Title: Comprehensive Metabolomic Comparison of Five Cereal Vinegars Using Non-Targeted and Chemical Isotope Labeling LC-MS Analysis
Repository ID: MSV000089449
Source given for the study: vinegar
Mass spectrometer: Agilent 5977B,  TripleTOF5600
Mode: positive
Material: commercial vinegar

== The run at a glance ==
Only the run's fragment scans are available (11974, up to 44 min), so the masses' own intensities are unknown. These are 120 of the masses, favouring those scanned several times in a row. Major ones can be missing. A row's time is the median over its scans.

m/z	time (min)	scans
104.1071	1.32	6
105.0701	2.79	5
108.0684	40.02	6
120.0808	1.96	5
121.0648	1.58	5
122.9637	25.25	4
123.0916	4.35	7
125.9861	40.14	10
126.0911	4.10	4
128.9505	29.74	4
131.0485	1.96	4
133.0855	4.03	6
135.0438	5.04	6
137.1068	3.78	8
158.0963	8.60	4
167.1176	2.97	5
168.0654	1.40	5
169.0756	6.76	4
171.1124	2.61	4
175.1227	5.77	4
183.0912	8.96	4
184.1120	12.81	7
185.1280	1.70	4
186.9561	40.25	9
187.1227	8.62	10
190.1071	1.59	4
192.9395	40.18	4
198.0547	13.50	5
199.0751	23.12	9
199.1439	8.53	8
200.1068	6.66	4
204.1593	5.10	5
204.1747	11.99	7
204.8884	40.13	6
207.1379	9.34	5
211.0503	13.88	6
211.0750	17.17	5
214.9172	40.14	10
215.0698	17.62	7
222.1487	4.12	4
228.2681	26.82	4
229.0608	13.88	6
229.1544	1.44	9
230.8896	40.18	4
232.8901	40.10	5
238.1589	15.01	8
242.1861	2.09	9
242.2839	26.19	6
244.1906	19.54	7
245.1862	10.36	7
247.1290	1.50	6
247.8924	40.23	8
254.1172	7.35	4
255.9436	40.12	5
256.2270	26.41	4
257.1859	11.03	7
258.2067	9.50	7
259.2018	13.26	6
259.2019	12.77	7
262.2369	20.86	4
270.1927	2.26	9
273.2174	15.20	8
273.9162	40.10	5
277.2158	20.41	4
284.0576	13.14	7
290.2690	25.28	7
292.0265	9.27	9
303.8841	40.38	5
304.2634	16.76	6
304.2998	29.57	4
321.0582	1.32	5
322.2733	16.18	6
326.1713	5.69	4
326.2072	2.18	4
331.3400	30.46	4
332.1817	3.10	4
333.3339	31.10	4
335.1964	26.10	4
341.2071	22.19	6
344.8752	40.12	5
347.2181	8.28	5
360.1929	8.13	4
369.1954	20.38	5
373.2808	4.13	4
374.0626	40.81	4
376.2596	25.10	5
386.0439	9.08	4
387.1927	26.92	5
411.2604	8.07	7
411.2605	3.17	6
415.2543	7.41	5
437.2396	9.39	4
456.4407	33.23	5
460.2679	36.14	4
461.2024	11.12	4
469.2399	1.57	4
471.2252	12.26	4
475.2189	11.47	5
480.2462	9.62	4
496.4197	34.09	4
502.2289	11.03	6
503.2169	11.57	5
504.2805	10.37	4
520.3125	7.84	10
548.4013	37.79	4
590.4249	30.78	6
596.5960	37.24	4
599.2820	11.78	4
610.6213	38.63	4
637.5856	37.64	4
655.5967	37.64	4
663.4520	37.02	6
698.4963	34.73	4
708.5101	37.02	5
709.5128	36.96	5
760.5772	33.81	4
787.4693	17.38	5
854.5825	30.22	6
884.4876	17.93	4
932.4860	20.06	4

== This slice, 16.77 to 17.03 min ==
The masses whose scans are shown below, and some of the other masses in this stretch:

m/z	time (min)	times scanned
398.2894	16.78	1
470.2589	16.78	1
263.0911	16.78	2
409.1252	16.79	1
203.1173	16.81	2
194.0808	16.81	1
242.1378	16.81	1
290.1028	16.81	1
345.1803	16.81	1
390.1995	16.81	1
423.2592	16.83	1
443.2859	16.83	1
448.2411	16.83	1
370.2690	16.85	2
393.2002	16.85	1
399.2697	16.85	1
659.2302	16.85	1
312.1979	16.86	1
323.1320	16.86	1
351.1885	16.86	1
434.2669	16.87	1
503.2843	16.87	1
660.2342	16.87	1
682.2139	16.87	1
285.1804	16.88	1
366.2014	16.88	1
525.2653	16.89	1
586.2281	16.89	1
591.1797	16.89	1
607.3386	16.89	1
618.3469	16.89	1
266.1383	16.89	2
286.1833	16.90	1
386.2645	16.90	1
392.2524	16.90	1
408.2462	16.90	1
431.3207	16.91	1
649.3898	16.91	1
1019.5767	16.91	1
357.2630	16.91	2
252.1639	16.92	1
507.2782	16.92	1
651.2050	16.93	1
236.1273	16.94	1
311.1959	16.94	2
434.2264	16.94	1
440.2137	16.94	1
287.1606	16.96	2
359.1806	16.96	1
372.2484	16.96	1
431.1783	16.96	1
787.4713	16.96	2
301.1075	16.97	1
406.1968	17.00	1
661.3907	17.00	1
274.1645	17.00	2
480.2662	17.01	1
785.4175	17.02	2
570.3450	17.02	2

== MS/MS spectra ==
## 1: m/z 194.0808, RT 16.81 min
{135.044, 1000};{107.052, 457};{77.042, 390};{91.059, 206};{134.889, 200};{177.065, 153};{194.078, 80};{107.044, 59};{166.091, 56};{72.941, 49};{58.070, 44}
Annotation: Ion formula probably C10H12NO3+. The call may need more than this one scan.

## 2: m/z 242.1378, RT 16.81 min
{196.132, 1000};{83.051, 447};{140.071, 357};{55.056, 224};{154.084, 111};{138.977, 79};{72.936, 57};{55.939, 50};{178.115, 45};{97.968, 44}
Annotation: Likely formula C12H19NO4 ([M+H]+, ion C12H20NO4+). (p = 0.94).
Peaks: 140.071 = C7H10NO2+; 196.132 = C11H18NO2+ (CH2O2 lost)

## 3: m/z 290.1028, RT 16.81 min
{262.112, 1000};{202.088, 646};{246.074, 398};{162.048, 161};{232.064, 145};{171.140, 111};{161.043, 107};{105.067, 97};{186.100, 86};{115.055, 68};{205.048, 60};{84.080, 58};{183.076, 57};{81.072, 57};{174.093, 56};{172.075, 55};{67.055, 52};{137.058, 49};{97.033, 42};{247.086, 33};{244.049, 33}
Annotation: Small ions: 115.055 C9H7+, 84.080 C5H10N+, 67.055 C5H7+.

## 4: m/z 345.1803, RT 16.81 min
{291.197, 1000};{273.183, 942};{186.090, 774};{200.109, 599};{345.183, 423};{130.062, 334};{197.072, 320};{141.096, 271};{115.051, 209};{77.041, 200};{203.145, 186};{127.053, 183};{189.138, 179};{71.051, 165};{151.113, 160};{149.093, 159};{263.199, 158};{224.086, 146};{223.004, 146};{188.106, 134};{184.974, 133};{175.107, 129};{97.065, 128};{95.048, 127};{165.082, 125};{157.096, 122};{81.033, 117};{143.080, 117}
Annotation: Small ions: 151.113 C10H15O+.

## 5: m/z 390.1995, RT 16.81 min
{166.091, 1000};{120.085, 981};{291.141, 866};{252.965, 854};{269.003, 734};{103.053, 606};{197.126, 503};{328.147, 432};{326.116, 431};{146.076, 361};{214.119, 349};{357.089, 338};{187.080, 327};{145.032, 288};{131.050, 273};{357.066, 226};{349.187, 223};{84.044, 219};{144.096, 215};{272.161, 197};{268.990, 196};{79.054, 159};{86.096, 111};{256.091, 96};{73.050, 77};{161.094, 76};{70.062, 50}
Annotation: Small ions: 86.096 C5H12N+, 84.044 C4H6NO+, 79.054 C6H7+. Possible markers: 84.044 (glutamate or glutamine fragment).

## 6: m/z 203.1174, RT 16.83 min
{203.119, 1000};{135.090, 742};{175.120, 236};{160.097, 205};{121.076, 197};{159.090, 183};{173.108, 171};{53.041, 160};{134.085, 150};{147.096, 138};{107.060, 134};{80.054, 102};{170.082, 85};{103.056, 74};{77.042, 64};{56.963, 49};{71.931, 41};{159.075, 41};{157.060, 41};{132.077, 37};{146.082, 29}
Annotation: Ion formula probably C12H15N2O+. The call may need more than this one scan.

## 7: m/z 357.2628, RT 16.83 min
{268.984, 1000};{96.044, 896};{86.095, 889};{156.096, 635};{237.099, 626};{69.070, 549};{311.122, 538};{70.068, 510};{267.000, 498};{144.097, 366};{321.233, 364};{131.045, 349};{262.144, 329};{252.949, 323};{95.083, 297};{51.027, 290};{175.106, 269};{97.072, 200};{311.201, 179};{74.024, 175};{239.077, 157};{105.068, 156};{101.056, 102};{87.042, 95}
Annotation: Small ions: 74.024 C2H4NO2+, 69.070 C5H9+.

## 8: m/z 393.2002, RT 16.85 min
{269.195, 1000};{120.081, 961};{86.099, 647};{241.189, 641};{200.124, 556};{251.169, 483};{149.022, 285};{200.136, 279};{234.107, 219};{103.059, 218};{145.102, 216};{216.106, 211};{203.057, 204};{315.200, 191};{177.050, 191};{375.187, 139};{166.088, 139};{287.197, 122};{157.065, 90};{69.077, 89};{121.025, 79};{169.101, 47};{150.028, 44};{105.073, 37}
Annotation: Small ions: 145.102 C11H13+, 120.081 C8H10N+. Possible markers: 120.081 (phenylalanine immonium).

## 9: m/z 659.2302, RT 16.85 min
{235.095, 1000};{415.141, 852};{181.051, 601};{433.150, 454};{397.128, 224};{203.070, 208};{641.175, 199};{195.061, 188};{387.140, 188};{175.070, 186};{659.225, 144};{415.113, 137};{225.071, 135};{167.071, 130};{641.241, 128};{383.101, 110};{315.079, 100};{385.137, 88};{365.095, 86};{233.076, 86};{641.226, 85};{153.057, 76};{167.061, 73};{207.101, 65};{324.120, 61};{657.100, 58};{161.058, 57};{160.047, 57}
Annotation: Likely formula C33H38O14 ([M+H]+, ion C33H39O14+). (p = 0.91). Class: Furanoid lignans.
Peaks: 167.071 = C9H11O3+; 181.051 = C9H9O4+; 203.070 = C12H11O3+; 207.101 = C12H15O3+; 235.095 = C13H15O4+; 365.095 = C10H21O14+; 385.137 = C14H25O12+; 397.128 = C22H21O7+; 415.141 = C22H23O8+; 433.150 = C22H25O9+; 641.226 = C33H37O13+ (H2O lost)

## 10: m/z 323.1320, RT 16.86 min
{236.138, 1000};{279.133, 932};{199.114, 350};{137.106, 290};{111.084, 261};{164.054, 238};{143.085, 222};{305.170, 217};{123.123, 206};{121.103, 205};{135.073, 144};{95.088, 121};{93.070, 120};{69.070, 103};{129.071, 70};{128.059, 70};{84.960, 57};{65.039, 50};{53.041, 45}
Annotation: Small ions: 93.070 C7H9+, 69.070 C5H9+, 65.039 C5H5+.

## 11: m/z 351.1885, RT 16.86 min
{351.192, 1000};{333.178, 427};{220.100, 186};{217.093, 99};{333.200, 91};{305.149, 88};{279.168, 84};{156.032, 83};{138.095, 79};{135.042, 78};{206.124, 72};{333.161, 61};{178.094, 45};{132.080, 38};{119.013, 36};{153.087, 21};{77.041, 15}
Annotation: Neutral losses: H2O to 333.178, C2H6O to 305.149.

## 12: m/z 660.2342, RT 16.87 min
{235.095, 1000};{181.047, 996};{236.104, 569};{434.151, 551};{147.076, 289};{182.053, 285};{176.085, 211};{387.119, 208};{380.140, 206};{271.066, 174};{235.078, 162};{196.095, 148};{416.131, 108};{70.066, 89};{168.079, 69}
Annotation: Ion formula probably C33H39O14+. What was isolated is the M+1 isotope of that ion.

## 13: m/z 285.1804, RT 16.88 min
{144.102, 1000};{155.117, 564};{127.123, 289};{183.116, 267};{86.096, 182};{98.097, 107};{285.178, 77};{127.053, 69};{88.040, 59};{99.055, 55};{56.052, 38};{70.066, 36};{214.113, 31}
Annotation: Likely formula C14H24N2O4 ([M+H]+, ion C14H25N2O4+). (p = 0.87).
Peaks: 86.096 = C5H12N+; 88.040 = C3H6NO2+; 98.097 = C6H12N+; 99.055 = C4H7N2O+; 127.123 = C7H15N2+; 144.102 = C7H14NO2+; 155.117 = C8H15N2O+

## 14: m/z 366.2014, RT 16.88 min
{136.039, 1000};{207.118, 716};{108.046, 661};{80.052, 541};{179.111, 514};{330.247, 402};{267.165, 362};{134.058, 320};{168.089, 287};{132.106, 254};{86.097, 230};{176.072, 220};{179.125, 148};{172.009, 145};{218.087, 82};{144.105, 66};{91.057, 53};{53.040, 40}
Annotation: Small ions: 108.046 C6H6NO+, 86.097 C5H12N+. Possible markers: 86.097 (leucine or isoleucine immonium).

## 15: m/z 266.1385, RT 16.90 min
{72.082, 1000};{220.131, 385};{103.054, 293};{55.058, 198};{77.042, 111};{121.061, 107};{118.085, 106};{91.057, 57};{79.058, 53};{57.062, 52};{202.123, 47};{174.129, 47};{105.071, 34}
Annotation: Ion formula probably C14H20NO4+. The call may need more than this one scan. Much of the strong signal is not assigned to this ion.

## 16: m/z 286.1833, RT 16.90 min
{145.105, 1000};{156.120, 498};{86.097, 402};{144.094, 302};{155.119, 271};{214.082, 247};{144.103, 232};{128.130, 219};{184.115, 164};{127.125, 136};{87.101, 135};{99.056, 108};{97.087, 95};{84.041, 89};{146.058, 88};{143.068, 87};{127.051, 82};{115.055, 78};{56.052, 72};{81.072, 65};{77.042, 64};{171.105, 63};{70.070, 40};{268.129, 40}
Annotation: The ion is C14H25N2O4+. What was isolated is the M+1 isotope of that ion.

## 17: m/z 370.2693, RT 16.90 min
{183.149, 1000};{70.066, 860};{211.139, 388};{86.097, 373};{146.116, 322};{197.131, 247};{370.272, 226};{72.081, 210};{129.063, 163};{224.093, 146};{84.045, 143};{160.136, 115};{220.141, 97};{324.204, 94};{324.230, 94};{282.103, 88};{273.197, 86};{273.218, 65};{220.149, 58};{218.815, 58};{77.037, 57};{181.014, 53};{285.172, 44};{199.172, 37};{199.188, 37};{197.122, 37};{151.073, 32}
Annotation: Likely formula C19H35N3O4 ([M+H]+, ion C19H36N3O4+). (p = 0.96).
Peaks: 70.066 = C4H8N+; 72.081 = C4H10N+; 84.045 = C4H6NO+; 86.097 = C5H12N+; 183.149 = C10H19N2O+; 273.197 = C17H25N2O+; 273.218 = C14H29N2O3+ (C5H7NO lost); 324.230 = C17H30N3O3+ (C2H6O lost); 370.272 = precursor

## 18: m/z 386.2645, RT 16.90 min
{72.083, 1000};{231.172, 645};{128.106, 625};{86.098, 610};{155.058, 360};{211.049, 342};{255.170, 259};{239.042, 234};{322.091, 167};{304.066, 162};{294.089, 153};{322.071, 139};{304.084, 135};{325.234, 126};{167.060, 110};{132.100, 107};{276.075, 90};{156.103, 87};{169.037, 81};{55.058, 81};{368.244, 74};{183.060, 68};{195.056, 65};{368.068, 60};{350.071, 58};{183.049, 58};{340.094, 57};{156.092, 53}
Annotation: Likely formula C19H35N3O5 ([M+H]+, ion C19H36N3O5+). (p = 0.95).
Peaks: 86.098 = C5H12N+; 128.106 = C7H14NO+; 155.058 = C7H9NO3+•; 156.103 = C8H14NO2+; 167.060 = C11H7N2+; 231.172 = C11H23N2O3+; 255.170 = C13H23N2O3+; 325.234 = C17H31N3O3+•

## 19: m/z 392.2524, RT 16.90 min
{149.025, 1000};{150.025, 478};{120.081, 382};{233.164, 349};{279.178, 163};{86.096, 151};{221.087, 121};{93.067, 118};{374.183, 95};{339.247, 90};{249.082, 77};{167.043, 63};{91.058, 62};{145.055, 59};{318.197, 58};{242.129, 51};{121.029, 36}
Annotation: Likely formula C19H35N3O4 ([M+Na]+, ion C19H35N3NaO4+). This ion alone may not settle the call. (p = 0.91).
Peaks: 86.096 = C5H12N+; 120.081 = C8H10N+; 149.025 = C8H5O3+; 167.043 = C5H8N2NaO3+

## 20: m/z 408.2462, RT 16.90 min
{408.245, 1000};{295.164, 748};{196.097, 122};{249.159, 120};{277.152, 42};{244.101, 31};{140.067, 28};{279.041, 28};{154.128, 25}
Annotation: Likely formula C19H35N3O5 ([M+Na]+, ion C19H35N3NaO5+). (p = 0.98).
Peaks: 196.097 = C10H14NO3+; 277.152 = C13H22N2NaO3+; 408.245 = precursor

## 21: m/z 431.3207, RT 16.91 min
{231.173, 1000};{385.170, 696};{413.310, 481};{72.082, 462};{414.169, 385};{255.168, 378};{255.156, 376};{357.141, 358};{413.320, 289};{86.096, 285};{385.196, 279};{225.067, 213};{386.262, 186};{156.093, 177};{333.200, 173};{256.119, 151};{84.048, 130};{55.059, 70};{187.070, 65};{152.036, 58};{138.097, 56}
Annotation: Neutral losses: H2O to 413.310. Small ions: 86.096 C5H12N+, 72.082 C4H10N+. Possible markers: 86.096 (leucine or isoleucine immonium).

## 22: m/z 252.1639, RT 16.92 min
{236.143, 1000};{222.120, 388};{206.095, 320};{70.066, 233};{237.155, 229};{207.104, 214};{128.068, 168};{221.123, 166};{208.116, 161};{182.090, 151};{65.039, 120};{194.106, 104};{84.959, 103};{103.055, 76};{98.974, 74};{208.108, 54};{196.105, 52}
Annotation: Neutral losses: CH5N to 221.123.

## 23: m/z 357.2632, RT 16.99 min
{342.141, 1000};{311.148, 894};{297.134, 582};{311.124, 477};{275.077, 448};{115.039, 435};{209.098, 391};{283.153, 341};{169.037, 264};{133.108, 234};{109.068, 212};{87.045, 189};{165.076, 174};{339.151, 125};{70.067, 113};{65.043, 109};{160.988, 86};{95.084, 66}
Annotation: Small ions: 115.039 C5H7O3+, 87.045 C4H7O2+.

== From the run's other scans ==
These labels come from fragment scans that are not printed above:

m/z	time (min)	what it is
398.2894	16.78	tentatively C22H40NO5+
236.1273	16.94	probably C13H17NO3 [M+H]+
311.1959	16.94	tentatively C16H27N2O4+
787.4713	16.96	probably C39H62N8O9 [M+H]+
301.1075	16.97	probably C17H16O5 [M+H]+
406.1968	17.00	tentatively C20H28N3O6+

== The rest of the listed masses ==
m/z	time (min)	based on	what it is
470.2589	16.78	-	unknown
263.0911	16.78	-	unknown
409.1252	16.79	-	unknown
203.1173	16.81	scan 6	tentatively C12H15N2O+
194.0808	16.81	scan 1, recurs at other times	tentatively C10H12NO3+ (perhaps background, or a peak's tail)
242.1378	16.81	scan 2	probably C12H19NO4 [M+H]+
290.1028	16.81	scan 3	unknown
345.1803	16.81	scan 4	unknown
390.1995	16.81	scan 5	unknown
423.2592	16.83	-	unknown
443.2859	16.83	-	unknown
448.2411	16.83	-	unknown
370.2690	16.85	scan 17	probably C19H35N3O4 [M+H]+
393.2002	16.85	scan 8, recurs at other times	unknown (perhaps background, or a peak's tail)
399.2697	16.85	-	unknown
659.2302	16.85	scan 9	probably C33H38O14 [M+H]+
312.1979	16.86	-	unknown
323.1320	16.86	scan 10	unknown
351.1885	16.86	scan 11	unknown
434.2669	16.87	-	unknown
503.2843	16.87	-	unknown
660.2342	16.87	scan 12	perhaps an isotope peak of C33H39O14+
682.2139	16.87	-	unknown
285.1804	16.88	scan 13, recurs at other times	probably C14H24N2O4 [M+H]+ (perhaps background, or a peak's tail)
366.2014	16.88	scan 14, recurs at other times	unknown (perhaps background, or a peak's tail)
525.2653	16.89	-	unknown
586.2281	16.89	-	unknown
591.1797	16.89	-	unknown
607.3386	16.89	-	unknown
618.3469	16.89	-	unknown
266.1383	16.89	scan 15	tentatively C14H20NO4+ (the spectrum may be mixed)
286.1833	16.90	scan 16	perhaps an isotope peak of C14H25N2O4+
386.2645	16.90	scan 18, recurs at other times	probably C19H35N3O5 [M+H]+ (perhaps background, or a peak's tail)
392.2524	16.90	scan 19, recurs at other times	probably C19H35N3O4 [M+Na]+ (perhaps background, or a peak's tail)
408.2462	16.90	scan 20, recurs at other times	probably C19H35N3O5 [M+Na]+ (perhaps background, or a peak's tail)
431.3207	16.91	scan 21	unknown
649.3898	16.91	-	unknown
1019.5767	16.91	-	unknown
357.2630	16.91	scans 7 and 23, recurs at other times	unknown (perhaps background, or a peak's tail)
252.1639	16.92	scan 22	unknown
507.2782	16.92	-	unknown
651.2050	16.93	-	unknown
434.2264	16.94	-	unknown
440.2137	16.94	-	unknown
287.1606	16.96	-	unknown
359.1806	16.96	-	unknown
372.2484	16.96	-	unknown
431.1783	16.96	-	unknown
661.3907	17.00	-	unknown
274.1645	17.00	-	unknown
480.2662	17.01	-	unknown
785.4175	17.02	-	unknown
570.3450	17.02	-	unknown